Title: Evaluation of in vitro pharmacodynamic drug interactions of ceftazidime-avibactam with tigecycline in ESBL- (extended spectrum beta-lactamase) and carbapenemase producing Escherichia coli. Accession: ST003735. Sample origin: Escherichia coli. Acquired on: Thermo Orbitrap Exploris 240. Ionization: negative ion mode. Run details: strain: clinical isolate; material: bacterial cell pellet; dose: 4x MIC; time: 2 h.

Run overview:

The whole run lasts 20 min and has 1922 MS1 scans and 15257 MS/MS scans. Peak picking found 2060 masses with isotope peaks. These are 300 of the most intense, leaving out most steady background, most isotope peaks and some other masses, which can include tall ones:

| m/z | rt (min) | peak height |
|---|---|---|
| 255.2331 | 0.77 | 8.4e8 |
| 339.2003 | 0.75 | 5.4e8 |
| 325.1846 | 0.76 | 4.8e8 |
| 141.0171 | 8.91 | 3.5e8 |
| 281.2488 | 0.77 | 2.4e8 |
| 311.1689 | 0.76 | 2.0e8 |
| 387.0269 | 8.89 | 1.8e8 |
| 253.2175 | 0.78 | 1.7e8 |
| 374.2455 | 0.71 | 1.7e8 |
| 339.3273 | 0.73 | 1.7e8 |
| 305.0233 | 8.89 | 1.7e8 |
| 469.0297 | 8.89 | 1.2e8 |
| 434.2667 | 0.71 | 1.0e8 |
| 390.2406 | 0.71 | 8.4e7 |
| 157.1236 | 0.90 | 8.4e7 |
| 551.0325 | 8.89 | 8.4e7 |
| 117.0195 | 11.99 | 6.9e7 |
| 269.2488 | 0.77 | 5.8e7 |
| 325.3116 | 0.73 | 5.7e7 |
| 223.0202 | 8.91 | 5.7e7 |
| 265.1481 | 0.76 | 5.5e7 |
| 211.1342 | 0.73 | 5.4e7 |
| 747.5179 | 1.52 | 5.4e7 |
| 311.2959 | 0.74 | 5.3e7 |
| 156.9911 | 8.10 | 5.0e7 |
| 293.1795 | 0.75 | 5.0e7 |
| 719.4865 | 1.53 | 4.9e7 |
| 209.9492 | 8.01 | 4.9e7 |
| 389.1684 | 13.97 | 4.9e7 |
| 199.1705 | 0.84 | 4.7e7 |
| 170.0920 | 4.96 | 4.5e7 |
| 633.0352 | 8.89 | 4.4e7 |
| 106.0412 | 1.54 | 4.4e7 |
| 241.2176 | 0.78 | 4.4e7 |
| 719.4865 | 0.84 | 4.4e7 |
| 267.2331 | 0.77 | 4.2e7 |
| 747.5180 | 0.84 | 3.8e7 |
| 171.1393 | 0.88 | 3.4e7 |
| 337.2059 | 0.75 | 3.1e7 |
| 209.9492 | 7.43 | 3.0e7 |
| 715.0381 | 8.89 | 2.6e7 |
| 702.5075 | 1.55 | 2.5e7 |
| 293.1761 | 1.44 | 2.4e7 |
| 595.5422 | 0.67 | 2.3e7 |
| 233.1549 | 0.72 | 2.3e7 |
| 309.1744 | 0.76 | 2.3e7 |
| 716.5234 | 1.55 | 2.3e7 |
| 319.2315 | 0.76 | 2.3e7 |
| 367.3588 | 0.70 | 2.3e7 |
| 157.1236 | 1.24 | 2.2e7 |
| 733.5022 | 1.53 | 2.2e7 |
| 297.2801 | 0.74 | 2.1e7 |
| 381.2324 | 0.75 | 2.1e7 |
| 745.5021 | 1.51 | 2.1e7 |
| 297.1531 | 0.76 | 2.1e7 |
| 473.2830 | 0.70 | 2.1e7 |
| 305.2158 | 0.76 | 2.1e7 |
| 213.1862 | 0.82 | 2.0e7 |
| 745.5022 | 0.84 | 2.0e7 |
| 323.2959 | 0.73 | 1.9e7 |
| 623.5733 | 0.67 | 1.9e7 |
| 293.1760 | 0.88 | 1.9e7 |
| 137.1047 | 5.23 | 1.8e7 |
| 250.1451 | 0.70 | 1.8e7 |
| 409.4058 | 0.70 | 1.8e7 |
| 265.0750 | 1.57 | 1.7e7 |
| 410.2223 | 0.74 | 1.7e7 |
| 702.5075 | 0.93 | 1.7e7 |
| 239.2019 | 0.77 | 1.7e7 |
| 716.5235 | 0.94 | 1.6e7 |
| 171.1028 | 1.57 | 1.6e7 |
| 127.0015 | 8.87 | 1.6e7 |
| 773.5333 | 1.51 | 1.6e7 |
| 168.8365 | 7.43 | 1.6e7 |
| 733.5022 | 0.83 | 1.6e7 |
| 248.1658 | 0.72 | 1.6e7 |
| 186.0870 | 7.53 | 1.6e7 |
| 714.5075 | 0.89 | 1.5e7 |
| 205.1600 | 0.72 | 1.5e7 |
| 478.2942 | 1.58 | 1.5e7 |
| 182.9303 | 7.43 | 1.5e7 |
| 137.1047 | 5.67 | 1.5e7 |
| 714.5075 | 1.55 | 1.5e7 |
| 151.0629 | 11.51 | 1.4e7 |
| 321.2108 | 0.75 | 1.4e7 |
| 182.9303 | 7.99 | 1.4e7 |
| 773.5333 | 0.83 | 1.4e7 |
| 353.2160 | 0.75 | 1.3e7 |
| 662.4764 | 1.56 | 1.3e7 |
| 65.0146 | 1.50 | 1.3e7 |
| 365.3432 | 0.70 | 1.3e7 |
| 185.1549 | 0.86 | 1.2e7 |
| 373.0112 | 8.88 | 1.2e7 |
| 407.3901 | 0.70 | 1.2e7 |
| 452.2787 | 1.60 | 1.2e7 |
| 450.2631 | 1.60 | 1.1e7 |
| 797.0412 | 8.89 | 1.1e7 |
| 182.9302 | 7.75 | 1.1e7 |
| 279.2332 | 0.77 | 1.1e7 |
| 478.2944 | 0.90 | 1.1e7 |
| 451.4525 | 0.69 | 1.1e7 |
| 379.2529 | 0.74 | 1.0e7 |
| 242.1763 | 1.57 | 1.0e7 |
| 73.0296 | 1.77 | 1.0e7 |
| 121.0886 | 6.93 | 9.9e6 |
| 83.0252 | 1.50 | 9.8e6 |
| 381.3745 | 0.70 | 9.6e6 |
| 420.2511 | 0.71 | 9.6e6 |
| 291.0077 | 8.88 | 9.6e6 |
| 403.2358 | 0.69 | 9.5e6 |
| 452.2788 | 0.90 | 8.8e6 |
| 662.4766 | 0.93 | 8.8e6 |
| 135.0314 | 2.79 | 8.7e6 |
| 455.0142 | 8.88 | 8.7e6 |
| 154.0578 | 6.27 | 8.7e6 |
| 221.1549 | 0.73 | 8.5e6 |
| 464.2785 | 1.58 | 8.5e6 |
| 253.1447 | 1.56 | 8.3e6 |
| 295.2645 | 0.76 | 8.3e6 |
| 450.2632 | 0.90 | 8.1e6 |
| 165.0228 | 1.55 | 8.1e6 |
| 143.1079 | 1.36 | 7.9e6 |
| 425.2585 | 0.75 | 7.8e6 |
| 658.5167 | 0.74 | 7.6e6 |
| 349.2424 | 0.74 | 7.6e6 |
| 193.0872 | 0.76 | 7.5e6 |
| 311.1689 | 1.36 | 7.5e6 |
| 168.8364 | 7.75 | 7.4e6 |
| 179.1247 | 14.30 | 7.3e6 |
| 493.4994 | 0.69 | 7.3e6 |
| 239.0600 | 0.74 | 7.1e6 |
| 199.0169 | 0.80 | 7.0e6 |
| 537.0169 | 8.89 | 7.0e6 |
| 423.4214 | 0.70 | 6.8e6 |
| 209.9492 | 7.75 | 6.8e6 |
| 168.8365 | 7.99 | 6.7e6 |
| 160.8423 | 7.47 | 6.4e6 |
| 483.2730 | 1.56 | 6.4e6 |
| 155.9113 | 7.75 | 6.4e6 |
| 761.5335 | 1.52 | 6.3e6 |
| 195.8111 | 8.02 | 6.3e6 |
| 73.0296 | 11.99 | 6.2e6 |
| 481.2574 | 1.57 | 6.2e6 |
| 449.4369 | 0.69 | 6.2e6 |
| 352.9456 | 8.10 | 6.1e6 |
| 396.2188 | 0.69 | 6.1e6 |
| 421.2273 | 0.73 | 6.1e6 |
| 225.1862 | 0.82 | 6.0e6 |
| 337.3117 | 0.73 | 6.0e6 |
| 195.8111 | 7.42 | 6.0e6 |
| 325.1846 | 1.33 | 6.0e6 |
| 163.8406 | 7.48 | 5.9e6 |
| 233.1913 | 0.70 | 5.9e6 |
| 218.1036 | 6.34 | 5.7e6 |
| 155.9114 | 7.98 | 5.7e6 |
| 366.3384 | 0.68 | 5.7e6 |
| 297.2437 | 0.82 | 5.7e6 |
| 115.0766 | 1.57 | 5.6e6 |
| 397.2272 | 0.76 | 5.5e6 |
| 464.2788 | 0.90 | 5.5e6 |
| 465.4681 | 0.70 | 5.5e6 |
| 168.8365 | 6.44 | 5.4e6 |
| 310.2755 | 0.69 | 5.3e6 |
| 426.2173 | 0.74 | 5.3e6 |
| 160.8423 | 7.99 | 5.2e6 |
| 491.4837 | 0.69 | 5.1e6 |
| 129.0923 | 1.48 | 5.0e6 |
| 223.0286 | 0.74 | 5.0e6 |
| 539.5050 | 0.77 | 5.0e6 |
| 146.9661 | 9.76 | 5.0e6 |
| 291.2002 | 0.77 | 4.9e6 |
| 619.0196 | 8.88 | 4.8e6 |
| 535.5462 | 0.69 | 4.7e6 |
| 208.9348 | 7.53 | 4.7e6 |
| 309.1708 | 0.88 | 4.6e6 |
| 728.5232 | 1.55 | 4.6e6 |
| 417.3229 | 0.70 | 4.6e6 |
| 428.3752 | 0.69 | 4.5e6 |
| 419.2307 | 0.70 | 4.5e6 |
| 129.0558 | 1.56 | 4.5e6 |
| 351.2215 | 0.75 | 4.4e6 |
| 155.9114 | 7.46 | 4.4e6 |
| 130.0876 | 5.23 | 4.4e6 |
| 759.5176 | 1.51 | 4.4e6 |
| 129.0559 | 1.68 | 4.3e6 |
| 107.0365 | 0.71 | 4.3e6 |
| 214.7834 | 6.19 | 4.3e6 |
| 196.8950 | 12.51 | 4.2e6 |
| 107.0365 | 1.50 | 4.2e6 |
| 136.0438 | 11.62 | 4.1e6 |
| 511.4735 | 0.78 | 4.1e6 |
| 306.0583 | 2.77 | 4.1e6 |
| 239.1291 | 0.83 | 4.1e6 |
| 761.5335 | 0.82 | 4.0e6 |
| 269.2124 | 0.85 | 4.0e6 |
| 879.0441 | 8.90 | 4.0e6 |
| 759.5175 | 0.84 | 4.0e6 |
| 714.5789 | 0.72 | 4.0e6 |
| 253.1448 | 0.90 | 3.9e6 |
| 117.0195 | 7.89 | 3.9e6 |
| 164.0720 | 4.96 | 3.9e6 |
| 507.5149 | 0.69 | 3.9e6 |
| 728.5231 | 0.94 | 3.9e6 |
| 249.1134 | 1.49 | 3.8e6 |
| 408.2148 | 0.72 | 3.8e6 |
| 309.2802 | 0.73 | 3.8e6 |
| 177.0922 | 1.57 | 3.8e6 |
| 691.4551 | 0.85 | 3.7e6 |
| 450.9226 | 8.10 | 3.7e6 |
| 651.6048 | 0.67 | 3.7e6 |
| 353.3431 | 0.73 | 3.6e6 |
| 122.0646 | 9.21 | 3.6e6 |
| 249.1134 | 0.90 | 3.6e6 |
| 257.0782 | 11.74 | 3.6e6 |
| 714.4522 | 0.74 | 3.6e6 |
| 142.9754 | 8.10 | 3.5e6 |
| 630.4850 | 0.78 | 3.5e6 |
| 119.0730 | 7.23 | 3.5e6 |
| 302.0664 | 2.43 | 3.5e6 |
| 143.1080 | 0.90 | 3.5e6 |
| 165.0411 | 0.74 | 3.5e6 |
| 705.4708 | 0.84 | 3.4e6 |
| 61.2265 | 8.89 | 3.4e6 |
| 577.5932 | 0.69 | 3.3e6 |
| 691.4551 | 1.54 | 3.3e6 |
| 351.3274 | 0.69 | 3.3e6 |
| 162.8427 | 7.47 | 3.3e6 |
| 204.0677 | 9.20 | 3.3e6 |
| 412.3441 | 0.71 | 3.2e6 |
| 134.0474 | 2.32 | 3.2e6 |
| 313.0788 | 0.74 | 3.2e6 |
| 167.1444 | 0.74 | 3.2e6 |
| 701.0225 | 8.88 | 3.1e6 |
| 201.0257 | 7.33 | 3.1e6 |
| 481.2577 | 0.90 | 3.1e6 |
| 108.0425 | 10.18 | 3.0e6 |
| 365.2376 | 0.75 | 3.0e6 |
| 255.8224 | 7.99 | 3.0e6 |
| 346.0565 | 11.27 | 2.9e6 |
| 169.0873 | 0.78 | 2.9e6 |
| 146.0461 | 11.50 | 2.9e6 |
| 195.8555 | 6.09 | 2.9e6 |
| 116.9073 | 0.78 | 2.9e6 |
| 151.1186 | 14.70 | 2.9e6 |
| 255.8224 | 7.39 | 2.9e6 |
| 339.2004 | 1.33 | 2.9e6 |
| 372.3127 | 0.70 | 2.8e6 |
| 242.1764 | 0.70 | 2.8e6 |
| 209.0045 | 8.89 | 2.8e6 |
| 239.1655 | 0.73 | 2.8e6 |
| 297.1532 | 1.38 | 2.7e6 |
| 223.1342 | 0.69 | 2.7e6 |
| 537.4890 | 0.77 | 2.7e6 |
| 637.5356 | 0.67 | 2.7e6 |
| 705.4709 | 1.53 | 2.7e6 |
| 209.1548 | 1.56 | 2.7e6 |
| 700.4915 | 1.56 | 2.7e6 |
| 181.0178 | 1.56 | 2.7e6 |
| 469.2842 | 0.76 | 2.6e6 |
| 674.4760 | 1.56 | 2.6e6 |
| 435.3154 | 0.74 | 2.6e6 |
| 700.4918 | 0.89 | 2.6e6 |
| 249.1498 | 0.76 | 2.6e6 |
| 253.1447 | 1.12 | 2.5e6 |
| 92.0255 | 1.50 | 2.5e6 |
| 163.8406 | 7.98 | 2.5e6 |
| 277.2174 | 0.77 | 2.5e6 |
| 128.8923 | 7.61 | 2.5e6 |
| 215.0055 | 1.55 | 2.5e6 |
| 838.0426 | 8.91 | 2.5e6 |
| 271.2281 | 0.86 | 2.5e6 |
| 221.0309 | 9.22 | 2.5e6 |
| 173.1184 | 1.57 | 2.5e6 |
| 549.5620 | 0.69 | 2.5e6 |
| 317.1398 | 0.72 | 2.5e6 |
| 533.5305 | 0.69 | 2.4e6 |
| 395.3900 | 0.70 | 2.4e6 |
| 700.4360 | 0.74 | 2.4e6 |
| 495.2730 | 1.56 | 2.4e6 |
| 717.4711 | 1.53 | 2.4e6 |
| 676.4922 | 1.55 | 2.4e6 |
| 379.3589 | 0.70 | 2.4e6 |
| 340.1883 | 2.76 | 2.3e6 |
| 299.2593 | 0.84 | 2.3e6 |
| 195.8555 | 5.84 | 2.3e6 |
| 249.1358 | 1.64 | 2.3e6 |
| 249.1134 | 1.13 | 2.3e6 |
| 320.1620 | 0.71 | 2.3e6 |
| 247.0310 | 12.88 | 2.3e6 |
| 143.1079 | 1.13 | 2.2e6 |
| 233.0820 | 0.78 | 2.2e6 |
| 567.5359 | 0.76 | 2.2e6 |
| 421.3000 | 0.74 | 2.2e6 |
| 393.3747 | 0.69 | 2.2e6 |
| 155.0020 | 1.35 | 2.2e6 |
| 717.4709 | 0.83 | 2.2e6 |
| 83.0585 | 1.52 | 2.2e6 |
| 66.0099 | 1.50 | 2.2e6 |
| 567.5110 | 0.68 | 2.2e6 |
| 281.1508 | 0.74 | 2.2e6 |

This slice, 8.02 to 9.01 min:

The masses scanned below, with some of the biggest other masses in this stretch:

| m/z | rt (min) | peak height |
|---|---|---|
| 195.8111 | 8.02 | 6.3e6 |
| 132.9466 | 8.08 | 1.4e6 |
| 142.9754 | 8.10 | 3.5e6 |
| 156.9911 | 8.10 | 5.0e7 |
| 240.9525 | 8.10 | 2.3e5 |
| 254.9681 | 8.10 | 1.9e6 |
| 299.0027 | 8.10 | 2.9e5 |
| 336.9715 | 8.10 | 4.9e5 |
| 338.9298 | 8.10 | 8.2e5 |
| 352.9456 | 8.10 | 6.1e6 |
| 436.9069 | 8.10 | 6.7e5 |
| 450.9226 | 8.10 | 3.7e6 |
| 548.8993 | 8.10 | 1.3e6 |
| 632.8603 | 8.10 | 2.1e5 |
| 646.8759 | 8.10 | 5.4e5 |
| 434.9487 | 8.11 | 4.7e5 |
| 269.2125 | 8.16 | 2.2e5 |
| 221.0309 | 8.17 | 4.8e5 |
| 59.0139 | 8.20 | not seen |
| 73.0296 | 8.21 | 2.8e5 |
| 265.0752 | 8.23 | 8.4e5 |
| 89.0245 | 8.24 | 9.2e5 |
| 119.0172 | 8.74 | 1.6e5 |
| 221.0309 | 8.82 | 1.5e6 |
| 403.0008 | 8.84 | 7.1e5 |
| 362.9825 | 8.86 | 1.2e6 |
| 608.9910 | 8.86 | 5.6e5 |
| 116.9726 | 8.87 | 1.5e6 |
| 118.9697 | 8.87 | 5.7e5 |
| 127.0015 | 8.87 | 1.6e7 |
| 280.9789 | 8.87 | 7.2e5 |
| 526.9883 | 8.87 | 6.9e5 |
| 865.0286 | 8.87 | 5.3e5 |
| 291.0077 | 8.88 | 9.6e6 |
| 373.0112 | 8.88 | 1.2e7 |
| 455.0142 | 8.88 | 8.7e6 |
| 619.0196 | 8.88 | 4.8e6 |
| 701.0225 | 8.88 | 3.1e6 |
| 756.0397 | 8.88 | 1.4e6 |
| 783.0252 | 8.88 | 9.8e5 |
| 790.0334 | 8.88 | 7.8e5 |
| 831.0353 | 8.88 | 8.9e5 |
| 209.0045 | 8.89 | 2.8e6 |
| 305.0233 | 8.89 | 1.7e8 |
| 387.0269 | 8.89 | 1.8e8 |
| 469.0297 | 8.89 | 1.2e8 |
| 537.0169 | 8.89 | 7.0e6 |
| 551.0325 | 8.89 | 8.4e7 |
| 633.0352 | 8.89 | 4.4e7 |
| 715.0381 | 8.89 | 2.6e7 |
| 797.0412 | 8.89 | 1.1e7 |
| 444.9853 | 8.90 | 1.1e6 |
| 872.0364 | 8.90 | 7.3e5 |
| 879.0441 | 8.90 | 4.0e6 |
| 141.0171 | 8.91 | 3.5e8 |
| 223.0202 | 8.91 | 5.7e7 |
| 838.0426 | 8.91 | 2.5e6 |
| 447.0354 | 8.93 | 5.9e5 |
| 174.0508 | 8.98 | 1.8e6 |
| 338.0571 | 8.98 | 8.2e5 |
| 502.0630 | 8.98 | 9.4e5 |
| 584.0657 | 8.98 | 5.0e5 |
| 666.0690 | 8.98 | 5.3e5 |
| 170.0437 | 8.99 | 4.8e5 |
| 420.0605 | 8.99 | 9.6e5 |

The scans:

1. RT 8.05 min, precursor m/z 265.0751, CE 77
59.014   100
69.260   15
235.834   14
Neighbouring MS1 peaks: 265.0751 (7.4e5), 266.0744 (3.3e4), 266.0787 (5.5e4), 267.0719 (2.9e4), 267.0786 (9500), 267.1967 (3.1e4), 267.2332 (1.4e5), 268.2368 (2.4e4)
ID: Best ion formula, uncertain: C10H17O6S-. This scan alone may not settle the call.
Fragment ions:
59.014 C2H3O2-

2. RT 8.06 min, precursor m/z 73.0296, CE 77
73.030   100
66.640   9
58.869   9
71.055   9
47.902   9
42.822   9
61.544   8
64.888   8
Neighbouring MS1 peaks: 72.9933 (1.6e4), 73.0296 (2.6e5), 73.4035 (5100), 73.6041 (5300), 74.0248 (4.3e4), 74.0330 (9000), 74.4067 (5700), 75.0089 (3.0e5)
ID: Composition C3H5O2-; not identified further.

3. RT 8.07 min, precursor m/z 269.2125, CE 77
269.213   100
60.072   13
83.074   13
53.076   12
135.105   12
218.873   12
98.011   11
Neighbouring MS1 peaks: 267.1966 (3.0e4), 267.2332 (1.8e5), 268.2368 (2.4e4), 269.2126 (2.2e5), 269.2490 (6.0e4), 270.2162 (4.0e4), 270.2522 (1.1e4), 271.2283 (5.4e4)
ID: Best ion formula, uncertain: C16H29O3-. This scan alone may not settle the call.

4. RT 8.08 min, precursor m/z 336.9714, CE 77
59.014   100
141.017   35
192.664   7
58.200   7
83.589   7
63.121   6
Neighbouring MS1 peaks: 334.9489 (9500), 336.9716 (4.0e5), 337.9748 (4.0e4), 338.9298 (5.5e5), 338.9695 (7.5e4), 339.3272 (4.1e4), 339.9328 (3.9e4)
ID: Likely salt cluster ion: C8H12O8NaK2-.

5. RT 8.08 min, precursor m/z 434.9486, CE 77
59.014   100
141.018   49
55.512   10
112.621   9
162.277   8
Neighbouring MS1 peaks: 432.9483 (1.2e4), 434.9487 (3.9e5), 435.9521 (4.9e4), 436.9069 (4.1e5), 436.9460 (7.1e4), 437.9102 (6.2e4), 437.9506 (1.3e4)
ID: Likely salt cluster ion: C8H15O12PNaK2-.

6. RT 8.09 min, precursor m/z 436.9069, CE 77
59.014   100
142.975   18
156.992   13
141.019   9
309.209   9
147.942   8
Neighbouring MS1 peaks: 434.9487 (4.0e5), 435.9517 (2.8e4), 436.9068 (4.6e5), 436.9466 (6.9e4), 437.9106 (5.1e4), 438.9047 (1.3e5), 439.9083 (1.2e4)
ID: Likely salt cluster ion: C5H7O14PNa5-.

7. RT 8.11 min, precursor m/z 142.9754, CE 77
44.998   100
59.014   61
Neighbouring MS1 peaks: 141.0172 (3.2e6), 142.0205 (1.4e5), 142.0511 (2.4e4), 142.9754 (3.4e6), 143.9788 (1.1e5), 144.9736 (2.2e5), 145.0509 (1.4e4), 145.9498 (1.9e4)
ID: Likely salt cluster ion: C3H4O4K-.

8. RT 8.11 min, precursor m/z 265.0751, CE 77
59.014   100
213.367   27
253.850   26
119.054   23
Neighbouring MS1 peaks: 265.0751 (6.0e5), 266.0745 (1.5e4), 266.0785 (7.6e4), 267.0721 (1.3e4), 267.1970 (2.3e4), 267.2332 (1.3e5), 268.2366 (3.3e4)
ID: Best ion formula, uncertain: C10H17O6S-. This scan alone may not settle the call.
Fragment ions:
59.014 C2H3O2-
119.054 C5H11OS-

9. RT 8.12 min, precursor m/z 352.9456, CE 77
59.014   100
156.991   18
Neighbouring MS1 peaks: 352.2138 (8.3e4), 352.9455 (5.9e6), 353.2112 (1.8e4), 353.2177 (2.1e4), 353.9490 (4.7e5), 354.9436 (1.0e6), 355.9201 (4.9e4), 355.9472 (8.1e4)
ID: Likely salt cluster ion: C6H12O10PK2-.

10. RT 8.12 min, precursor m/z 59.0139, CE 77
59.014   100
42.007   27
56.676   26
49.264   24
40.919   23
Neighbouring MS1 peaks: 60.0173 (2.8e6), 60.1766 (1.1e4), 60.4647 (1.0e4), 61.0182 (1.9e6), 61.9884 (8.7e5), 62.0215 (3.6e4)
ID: Composition C2H3O2-; not identified further. This scan alone may not settle the call. Much of the strong signal is not assigned to this ion.

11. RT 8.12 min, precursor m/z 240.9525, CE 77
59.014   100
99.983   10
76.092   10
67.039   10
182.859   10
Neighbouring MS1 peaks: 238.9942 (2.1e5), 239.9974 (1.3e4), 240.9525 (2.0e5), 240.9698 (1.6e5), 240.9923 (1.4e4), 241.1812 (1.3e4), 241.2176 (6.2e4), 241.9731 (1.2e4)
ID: Likely salt cluster ion: C5H7O6K2-. This scan alone may not settle the call. The spectrum may be mixed.

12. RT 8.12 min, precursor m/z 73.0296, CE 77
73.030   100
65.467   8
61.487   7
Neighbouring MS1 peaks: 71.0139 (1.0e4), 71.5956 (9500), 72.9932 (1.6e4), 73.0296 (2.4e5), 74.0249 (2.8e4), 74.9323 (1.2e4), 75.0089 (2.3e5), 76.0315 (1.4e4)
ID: Composition C3H5O2-; not identified further. This scan alone may not settle the call.

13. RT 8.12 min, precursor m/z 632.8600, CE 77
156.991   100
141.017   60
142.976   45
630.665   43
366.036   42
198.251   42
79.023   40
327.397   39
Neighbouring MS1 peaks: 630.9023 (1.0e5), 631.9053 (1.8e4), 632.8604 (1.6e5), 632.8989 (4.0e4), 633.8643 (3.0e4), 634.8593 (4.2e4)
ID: Likely salt cluster ion: C10H17O14SCl2Na4K2-. This scan alone may not settle the call.

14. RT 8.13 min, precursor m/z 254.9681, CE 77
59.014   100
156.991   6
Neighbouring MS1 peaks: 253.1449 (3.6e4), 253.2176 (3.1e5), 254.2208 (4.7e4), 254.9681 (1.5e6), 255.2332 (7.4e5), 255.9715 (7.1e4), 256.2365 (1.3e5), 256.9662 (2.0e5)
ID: Likely salt cluster ion: C6H9O6K2-. This scan alone may not settle the call.

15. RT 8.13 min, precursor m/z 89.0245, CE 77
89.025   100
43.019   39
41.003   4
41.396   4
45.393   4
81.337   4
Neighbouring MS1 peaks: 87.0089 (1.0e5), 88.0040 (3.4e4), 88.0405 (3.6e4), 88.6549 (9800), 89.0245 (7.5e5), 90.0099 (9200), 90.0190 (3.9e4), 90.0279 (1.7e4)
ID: Composition C3H5O3-; not identified further.
Fragment ions:
41.003 C2HO- (CH4O2 lost)
43.019 C2H3O- (CH2O2 lost)
89.025 C3H5O3- precursor

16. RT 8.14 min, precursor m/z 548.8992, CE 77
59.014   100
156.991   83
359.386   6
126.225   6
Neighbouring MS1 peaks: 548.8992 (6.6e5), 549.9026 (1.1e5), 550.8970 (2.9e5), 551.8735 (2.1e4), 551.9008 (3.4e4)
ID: Likely salt cluster ion: C6H12O18P2Na5-. This scan alone may not settle the call.

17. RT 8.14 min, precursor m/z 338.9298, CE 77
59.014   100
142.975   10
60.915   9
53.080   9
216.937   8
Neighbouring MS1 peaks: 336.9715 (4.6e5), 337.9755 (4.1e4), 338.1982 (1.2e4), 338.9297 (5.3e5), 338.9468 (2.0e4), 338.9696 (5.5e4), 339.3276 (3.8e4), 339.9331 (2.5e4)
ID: Likely salt cluster ion: C5H10O10PK2-. This scan alone may not settle the call.

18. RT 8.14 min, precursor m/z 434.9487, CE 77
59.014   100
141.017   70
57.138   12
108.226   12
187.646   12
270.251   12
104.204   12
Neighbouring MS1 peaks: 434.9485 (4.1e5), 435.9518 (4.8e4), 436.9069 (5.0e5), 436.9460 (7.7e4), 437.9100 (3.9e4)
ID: Likely salt cluster ion: C8H15O12PNaK2-. This scan alone may not settle the call.

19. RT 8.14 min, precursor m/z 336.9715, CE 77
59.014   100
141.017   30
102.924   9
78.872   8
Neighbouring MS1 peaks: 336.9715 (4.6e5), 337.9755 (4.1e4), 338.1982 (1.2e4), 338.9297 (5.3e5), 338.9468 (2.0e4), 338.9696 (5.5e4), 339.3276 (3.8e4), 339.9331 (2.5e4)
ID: Likely salt cluster ion: C8H12O8NaK2-.

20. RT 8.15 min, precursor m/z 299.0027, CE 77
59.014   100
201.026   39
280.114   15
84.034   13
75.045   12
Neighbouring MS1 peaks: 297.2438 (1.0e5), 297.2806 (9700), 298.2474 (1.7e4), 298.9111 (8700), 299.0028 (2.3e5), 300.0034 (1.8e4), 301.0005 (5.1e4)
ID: Losses from the precursor: H3PO4 to 201.026.

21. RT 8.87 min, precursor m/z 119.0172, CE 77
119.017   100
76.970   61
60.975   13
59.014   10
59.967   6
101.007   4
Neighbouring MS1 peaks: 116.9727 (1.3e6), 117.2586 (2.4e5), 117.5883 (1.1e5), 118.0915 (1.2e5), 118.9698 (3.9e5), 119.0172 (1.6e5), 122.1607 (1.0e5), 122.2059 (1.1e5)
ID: Best ion formula, uncertain: C4H7O2S-. Likely class: Sulfonyls. The spectrum may be mixed.
Fragment ions:
59.014 C2H3O2- (C2H4S lost)
60.975 CHOS- (C3H6O lost)
76.970 CHO2S- (C3H6 lost)
101.007 C4H5OS- (H2O lost)
119.017 C4H7O2S- precursor

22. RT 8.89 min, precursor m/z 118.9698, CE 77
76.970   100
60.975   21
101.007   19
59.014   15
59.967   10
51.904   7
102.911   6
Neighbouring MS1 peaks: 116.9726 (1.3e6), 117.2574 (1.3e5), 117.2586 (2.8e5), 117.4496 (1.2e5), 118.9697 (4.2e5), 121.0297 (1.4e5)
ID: Reads as inorganic or metal-containing ion.

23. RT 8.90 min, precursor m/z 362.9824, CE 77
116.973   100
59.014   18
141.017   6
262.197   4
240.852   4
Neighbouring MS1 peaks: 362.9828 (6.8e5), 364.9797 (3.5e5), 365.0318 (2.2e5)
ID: Likely salt cluster ion: C8H12O8ClNa4-.

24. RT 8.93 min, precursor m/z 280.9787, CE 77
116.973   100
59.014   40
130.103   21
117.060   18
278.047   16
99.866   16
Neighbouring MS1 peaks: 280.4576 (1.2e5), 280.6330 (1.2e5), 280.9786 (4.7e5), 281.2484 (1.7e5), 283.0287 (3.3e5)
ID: Likely salt cluster ion: C6H9O6ClNa3-. This scan alone may not settle the call.

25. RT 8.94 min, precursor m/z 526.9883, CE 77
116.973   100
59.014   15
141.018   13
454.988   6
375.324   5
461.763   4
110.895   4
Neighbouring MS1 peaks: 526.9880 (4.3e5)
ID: Reads as inorganic or metal-containing ion.

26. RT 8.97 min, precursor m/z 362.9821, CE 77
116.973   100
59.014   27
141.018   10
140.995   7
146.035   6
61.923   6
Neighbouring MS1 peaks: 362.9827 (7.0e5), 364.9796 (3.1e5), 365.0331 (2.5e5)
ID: Likely salt cluster ion: C8H12O8ClNa4-.

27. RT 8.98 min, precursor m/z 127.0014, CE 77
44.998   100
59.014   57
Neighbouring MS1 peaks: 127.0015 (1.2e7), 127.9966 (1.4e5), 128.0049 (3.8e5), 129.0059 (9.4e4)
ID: Likely salt cluster ion: C3H4O4Na-.

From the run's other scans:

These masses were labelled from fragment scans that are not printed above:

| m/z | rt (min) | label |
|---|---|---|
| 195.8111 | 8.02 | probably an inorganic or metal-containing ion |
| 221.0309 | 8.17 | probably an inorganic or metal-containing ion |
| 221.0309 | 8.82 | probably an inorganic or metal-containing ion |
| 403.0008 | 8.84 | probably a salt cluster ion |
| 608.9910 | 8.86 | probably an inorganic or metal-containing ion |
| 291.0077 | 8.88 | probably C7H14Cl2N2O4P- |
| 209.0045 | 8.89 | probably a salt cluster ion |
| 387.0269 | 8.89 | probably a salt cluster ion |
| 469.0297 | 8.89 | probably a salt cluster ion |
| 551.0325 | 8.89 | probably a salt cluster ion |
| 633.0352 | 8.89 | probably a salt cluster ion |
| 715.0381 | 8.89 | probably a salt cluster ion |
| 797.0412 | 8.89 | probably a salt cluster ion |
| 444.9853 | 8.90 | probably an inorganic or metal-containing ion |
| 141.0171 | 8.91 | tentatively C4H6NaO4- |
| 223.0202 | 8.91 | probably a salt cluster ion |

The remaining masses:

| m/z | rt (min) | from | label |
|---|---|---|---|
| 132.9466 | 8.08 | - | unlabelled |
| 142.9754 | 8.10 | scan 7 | probably a salt cluster ion |
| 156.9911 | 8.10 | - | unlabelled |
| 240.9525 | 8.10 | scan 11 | probably a salt cluster ion |
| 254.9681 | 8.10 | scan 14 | probably a salt cluster ion |
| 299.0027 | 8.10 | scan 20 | unlabelled |
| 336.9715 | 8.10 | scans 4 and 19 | probably a salt cluster ion |
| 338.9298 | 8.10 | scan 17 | probably a salt cluster ion |
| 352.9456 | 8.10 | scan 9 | probably a salt cluster ion |
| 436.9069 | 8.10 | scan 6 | probably a salt cluster ion |
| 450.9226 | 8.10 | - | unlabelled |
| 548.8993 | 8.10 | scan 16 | probably a salt cluster ion |
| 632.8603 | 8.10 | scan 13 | probably a salt cluster ion |
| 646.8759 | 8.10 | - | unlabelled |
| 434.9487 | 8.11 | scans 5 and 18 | probably a salt cluster ion |
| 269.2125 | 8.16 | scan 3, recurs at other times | tentatively C16H29O3- (perhaps background, or a peak's tail) |
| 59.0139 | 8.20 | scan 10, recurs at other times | probably C2H3O2- (the spectrum may be mixed) (not in the survey scan, so doubtful) (perhaps background, or a peak's tail) |
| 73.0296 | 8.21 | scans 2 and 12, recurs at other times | probably C3H5O2- (perhaps background, or a peak's tail) |
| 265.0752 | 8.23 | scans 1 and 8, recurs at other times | tentatively C10H17O6S- (perhaps background, or a peak's tail) |
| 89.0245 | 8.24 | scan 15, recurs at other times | C3H5O3- (perhaps background, or a peak's tail) |
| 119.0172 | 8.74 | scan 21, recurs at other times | tentatively C4H7O2S- (the spectrum may be mixed) (perhaps background, or a peak's tail) |
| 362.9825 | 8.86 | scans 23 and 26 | probably a salt cluster ion |
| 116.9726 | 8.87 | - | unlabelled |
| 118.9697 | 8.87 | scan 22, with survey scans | probably an isotope peak of 116.9726 |
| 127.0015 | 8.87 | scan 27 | probably a salt cluster ion |
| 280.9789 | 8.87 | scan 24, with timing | probably [M+Cl]- of the molecule that gives 291.0077 (C6H13Cl2N2O2P) |
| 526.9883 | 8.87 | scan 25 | probably an inorganic or metal-containing ion |
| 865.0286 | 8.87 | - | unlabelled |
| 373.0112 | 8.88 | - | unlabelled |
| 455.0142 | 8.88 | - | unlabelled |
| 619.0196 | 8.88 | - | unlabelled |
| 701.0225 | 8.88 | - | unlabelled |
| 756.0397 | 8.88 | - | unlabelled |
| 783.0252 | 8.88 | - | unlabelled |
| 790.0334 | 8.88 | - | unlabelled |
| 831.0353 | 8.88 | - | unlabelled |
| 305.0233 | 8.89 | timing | probably [M+CH3COO]- of the molecule that gives 291.0077 (C6H13Cl2N2O2P) |
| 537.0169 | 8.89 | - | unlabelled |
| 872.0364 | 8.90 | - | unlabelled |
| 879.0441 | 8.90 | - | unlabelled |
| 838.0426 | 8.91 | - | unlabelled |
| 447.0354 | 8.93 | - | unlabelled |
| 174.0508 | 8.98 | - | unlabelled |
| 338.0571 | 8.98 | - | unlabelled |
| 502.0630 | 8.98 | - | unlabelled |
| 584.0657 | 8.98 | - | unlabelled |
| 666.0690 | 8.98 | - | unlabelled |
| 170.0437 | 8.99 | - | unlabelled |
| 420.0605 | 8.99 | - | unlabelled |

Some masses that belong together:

- At 8.88 min, 3 masses probably come from one molecule, C6H13Cl2N2O2P: 291.0077 [M+HCOO]-, 305.0233 [M+CH3COO]- and 280.9789 [M+Cl]-.